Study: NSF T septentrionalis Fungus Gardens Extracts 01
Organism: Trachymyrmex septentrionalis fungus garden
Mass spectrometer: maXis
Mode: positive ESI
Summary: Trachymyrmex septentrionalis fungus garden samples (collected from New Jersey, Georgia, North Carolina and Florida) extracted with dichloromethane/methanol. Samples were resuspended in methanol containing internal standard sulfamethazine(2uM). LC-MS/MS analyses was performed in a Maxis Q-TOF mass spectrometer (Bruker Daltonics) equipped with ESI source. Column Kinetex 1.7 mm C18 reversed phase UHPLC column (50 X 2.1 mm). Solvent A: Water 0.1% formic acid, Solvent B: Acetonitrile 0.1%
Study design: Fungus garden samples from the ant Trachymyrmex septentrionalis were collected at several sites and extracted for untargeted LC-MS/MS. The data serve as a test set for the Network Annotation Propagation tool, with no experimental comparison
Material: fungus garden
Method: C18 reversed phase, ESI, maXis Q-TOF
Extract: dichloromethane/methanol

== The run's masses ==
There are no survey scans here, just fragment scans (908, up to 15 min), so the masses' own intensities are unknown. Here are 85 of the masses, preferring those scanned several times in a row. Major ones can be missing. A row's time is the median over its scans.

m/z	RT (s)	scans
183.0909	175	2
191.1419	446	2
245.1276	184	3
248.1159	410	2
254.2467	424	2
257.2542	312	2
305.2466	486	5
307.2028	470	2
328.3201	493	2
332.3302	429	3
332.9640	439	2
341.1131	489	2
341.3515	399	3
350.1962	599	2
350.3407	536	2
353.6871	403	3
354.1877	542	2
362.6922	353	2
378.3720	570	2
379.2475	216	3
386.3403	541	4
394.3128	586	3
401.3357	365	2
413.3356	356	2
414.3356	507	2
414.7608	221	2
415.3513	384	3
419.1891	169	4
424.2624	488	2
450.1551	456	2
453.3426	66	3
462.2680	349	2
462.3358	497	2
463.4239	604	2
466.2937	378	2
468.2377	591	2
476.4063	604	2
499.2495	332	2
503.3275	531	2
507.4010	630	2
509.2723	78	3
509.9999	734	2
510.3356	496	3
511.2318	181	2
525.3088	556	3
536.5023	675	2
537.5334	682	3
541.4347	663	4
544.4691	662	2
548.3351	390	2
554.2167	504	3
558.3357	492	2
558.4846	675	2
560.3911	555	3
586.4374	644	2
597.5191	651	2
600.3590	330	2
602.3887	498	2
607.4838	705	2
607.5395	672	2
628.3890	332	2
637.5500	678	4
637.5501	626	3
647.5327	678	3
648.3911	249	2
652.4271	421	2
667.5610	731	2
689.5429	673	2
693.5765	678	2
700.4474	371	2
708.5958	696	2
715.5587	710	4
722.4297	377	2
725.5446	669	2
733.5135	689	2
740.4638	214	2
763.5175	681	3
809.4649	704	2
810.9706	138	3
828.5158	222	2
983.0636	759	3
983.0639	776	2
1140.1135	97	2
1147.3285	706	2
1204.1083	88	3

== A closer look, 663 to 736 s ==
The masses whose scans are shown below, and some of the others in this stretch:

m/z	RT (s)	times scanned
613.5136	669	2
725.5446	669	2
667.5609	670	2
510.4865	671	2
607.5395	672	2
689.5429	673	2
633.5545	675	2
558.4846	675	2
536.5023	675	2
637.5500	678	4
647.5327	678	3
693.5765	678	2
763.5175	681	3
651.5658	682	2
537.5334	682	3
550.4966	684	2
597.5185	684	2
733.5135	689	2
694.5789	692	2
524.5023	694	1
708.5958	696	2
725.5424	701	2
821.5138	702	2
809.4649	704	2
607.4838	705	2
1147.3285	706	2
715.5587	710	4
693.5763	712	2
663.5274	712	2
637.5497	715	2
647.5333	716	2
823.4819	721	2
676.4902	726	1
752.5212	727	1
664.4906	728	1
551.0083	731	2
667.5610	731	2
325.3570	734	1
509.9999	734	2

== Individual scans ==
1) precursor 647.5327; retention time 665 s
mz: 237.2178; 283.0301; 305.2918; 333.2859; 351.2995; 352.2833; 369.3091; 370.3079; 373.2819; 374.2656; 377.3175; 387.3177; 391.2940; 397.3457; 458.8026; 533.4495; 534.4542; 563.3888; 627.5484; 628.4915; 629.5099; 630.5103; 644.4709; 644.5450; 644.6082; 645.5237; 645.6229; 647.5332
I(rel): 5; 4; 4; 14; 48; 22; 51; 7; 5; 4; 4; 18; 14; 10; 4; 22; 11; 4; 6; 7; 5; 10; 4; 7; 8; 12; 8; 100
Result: Tentative composition C37H72N2NaO5+. Another ion of the same compound would help confirm this. Confidence 0.82.
Peaks: 237.2178: C14H30NaO+; 305.2918: C18H38N2Na+; 333.2859: C19H38N2NaO+; 370.3079: C23H41NNaO+; 373.2819: C21H38N2NaO2+; 374.2656: C21H37NNaO3+; 377.3175: C23H41N2O2+; 391.2940: C21H40N2NaO3+; 647.5332: precursor

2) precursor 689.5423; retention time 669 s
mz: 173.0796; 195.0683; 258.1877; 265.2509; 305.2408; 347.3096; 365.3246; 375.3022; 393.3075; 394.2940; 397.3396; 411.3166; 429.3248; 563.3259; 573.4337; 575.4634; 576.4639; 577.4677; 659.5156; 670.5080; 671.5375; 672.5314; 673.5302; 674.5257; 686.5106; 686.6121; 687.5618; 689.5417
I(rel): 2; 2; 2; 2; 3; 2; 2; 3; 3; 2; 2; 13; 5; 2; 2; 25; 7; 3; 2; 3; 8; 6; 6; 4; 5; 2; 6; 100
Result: Tentative composition C39H74N2NaO6+. Another ion of the same compound would help confirm this.

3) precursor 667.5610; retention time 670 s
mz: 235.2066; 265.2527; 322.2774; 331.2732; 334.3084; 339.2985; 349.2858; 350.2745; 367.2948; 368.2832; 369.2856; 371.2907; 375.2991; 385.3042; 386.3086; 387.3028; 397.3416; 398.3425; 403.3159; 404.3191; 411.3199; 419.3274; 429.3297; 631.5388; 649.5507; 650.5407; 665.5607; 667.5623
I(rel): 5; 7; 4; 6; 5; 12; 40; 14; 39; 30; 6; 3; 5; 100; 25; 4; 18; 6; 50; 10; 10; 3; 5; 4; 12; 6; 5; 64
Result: Likely formula C39H74N2O6 ([M+H]+, ion C39H75N2O6+). Confidence 0.85.
Peaks: 235.2066: C16H27O+; 265.2527: C18H33O+; 331.2732: C21H35N2O+; 349.2858: C21H37N2O2+; 367.2948: C21H39N2O3+; 385.3042: C21H41N2O4+; 397.3416: C23H45N2O3+; 403.3159: C21H43N2O5+; 411.3199: C23H43N2O4+; 649.5507: C39H73N2O5+

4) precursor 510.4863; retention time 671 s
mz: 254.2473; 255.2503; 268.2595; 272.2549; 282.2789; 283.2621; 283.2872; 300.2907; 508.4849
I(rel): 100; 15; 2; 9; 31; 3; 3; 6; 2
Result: Likely formula C32H63NO3 ([M+H]+, ion C32H64NO3+). Confidence 0.98.
Peaks: 254.2473: C16H32NO+; 282.2789: C18H36NO+; 300.2907: C18H38NO2+
Candidates for C32H63NO3 [M+H]+, with the chance of each: 2-(hexadecanoylamino)ethyl tetradecanoate, CCCCCCCCCCCCCCCC(=O)NCCOC(=O)CCCCCCCCCCCCC: 0.19; CCCCCCCCCCCCCCCC(=O)OCCNC(=O)CCCCCCCCCCCCC (in silico): 0.08; N-(2-hydroxyethyl)-N-tetradecanoylhexadecanamide, CCCCCCCCCCCCCCCC(=O)N(CCO)C(=O)CCCCCCCCCCCCC: 0.04; none of these: 0.69

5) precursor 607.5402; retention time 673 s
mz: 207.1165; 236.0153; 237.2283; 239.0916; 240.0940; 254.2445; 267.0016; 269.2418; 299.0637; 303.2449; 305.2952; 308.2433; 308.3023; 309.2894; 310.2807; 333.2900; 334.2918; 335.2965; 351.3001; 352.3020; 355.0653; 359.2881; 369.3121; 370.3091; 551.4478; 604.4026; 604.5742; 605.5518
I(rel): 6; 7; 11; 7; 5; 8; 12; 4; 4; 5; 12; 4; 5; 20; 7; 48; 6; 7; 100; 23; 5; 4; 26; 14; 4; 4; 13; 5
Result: Tentative composition C37H71N2O4+. Confidence 0.81.
Peaks: 207.1165: C16H15+; 305.2952: C20H37N2+; 309.2894: C19H37N2O+; 333.2900: C21H37N2O+; 351.3001: C21H39N2O2+; 369.3121: C21H41N2O3+

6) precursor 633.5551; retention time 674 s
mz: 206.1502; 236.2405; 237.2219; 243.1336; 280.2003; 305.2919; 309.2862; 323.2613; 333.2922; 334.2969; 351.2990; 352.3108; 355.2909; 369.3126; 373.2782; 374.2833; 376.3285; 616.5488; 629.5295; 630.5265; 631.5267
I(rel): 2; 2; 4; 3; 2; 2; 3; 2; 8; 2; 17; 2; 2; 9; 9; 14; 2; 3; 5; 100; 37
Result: The ion is C39H73N2O4+. A better scan would help confirm this. Much of the strong signal is not assigned to this ion.

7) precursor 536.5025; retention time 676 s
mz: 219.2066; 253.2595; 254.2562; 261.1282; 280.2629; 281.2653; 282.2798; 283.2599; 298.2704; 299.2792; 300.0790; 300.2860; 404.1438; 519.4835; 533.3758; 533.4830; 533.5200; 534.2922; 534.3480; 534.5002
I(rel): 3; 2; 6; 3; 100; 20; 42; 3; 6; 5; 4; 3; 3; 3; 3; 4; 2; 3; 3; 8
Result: Probably Cer 34:2;O2, C34H65NO3, as [M+H]+. A better scan would help confirm this. Confidence 0.70.
Peaks: 280.2629: C18H34NO+; 282.2798: C18H36NO+

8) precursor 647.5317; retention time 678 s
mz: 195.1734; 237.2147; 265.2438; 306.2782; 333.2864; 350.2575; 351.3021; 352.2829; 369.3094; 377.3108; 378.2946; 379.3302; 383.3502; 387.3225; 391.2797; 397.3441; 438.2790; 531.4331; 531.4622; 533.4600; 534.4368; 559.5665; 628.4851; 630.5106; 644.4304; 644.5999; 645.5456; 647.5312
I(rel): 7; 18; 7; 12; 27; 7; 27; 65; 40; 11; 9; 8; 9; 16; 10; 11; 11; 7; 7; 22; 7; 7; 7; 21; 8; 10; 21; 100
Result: Likely formula C37H72N2O5 ([M+Na]+, ion C37H72N2NaO5+). Confidence 0.90. Class: Carboxylic acids and derivatives. Another ion of the same compound would help confirm this.
Peaks: 195.1734: C13H23O+; 306.2782: C20H36NO+; 333.2864: C19H38N2NaO+; 383.3502: C24H47O3+; 391.2797: C22H40NaO4+; 397.3441: C26H46NaO+; 647.5312: precursor

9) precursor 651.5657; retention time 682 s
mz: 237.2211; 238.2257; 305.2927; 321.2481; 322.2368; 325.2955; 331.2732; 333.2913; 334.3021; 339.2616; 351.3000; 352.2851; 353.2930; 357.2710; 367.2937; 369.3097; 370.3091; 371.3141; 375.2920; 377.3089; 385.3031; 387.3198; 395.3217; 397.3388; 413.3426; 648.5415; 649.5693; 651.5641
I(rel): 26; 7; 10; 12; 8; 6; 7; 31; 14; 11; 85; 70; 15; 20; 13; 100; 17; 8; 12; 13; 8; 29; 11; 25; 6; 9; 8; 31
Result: Likely formula C39H74N2O5 ([M+H]+, ion C39H75N2O5+). Confidence 0.95. Class: Carboxylic acids and derivatives.
Peaks: 237.2211: C16H29O+; 322.2368: C19H32NO3+; 331.2732: C21H35N2O+; 333.2913: C21H37N2O+; 351.3000: C21H39N2O2+; 352.2851: C21H38NO3+; 367.2937: C21H39N2O3+; 369.3097: C21H41N2O3+; 387.3198: C21H43N2O4+; 651.5641: precursor
Candidates for C39H74N2O5 [M+H]+, with the chance of each: CCCCCCCCC=CCCCCCCCC(=O)OC(CCCCCCCCCCCCC)CC(=O)NC(CCCN)C(=O)O (in silico): 0.08; CCCCCCCCC=CCCCCCCCC(=O)OC(CCCCCCCC)CCCCCCC(=O)NC(CCCN)C(=O)O: 0.07; none of these: 0.85

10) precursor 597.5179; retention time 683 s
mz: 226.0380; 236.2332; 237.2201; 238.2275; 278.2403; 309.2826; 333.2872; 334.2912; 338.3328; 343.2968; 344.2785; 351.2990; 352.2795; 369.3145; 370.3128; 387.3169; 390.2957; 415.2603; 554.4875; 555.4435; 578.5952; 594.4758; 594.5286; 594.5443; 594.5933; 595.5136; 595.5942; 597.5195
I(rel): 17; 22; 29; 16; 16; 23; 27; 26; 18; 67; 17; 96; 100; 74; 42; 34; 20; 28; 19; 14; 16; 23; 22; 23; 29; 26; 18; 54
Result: Tentative composition C38H70NaO3+. Another ion of the same compound would help confirm this. Much of the strong signal is not assigned to this ion.

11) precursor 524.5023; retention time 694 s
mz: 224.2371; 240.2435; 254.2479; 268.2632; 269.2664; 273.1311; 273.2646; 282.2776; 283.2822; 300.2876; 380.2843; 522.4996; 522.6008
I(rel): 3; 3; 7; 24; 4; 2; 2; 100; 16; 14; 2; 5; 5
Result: The ion is C33H66NO3+. Confidence 0.99.
Peaks: 254.2479: C16H32NO+; 268.2632: C17H34NO+; 282.2776: C18H36NO+

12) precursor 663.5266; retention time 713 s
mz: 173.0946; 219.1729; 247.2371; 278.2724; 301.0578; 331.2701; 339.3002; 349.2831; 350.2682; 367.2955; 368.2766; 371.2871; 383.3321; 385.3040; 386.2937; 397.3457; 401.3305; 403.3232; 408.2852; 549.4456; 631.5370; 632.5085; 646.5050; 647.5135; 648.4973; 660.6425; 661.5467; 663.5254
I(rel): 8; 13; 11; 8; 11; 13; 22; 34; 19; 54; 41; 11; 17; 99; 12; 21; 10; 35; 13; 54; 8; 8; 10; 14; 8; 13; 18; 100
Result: Tentative composition C37H72N2NaO6+. Another ion of the same compound would help confirm this. Confidence 0.78.
Peaks: 247.2371: C13H31N2O2+; 331.2701: C19H36N2NaO+; 350.2682: C21H36NO3+; 367.2955: C21H39N2O3+; 368.2766: C19H39NNaO4+; 371.2871: C18H40N2NaO4+; 397.3457: C26H46NaO+; 663.5254: precursor

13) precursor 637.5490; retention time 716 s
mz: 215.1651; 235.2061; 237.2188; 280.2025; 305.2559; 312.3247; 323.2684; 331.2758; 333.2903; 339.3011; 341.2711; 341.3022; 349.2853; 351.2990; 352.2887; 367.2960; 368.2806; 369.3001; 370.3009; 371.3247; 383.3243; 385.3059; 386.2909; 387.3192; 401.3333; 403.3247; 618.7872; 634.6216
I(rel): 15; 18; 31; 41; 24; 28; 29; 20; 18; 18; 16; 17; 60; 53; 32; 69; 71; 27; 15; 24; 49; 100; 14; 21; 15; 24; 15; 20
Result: Tentative formulas, best first: C38H73N2O5+, score 0.11. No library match.

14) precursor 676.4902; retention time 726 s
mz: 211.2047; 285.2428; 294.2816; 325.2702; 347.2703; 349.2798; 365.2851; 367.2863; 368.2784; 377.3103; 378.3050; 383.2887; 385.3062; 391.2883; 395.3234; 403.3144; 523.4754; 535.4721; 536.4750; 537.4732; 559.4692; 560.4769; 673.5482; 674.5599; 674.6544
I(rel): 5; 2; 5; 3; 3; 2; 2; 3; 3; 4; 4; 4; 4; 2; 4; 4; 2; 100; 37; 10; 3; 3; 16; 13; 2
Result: [M+H]+ of PE 31:1, C36H70NO8P (rule-based lipid annotation).
Peaks: 211.2047: C14H27O+; 535.4721: C34H63O4+

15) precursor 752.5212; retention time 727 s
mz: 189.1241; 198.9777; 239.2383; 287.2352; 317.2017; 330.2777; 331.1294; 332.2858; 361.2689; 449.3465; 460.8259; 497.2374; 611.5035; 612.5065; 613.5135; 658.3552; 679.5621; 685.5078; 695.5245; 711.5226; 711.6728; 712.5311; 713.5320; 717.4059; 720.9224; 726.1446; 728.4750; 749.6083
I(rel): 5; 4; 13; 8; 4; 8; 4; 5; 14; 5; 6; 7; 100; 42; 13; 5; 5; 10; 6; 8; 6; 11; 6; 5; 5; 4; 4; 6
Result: Fragments are those of a phosphatidylethanolamine. Mass fits PE 37:5, C42H74NO8P, as [M+H]+.
Peaks: 330.2777: C22H36NO+; 331.1294: C15H24O6P+; 611.5035: C40H67O4+

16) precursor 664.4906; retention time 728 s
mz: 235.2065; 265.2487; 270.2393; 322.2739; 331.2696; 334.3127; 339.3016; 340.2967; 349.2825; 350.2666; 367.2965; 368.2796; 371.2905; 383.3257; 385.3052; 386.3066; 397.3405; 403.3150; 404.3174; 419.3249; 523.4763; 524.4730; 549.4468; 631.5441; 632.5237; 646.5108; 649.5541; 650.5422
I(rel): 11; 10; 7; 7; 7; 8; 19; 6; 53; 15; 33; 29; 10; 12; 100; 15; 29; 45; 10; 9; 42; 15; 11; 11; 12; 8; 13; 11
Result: Tentative composition C35H71NO8P+. A better scan would help confirm this.

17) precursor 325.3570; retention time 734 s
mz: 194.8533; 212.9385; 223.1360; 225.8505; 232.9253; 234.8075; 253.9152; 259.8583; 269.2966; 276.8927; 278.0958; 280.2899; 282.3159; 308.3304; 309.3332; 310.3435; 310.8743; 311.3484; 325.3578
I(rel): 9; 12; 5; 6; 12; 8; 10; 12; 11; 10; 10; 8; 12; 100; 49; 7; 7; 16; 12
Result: Tentative composition C21H45N2+. Confidence 0.73.
Peaks: 282.3159: C19H40N+; 308.3304: C21H42N+; 325.3578: precursor
Candidates for C21H44N2 [M+H]+, with the chance of each: N-Oleyl-1,3-propanediamine, CCCCCCCCC=CCCCCCCCCNCCCN: 0.46; none of these: 0.54

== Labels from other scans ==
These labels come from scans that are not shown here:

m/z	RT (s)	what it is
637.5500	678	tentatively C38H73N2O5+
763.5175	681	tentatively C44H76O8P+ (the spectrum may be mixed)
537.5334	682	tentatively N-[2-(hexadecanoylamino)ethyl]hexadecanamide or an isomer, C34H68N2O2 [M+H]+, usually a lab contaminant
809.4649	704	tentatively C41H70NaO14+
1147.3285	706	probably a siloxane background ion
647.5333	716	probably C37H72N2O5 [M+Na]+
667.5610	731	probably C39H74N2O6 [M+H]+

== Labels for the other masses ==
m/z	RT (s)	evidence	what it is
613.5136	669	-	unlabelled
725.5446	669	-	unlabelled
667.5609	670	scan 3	probably C39H74N2O6 [M+H]+
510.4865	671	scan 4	probably C32H63NO3 [M+H]+
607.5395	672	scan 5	tentatively C37H71N2O4+
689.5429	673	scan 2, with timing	probably [M+Na]+ of the molecule that gives 667.5609 (C39H74N2O6)
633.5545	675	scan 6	probably C39H73N2O4+ (the spectrum may be mixed)
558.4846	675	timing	probably [M+Na]+ of the molecule that gives 536.5023 (likely Cer 34:2;O2)
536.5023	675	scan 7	likely Cer 34:2;O2, C34H65NO3 [M+H]+
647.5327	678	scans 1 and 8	probably C37H72N2O5 [M+Na]+
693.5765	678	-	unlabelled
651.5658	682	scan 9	probably C39H74N2O5 [M+H]+
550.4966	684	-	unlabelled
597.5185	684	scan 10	tentatively C38H70NaO3+ (the spectrum may be mixed)
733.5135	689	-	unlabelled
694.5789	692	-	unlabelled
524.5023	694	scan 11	C33H66NO3+
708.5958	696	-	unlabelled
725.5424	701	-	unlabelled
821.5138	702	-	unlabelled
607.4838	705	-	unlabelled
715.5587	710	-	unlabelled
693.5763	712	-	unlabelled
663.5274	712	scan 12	tentatively C37H72N2NaO6+
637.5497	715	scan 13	unlabelled
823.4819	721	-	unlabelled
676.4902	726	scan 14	PE 31:1, C36H70NO8P [M+H]+
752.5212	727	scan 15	PE 37:5, C42H74NO8P [M+H]+
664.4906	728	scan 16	tentatively C35H71NO8P+
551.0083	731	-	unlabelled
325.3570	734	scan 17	tentatively C21H45N2+
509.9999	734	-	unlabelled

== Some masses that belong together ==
- At 670 s, 2 masses probably come from one molecule, C39H74N2O6: 667.5609 [M+H]+ and 689.5429 [M+Na]+.
- At 675 s, 2 masses probably come from one molecule, likely Cer 34:2;O2 (C34H65NO3): 536.5023 [M+H]+ and 558.4846 [M+Na]+.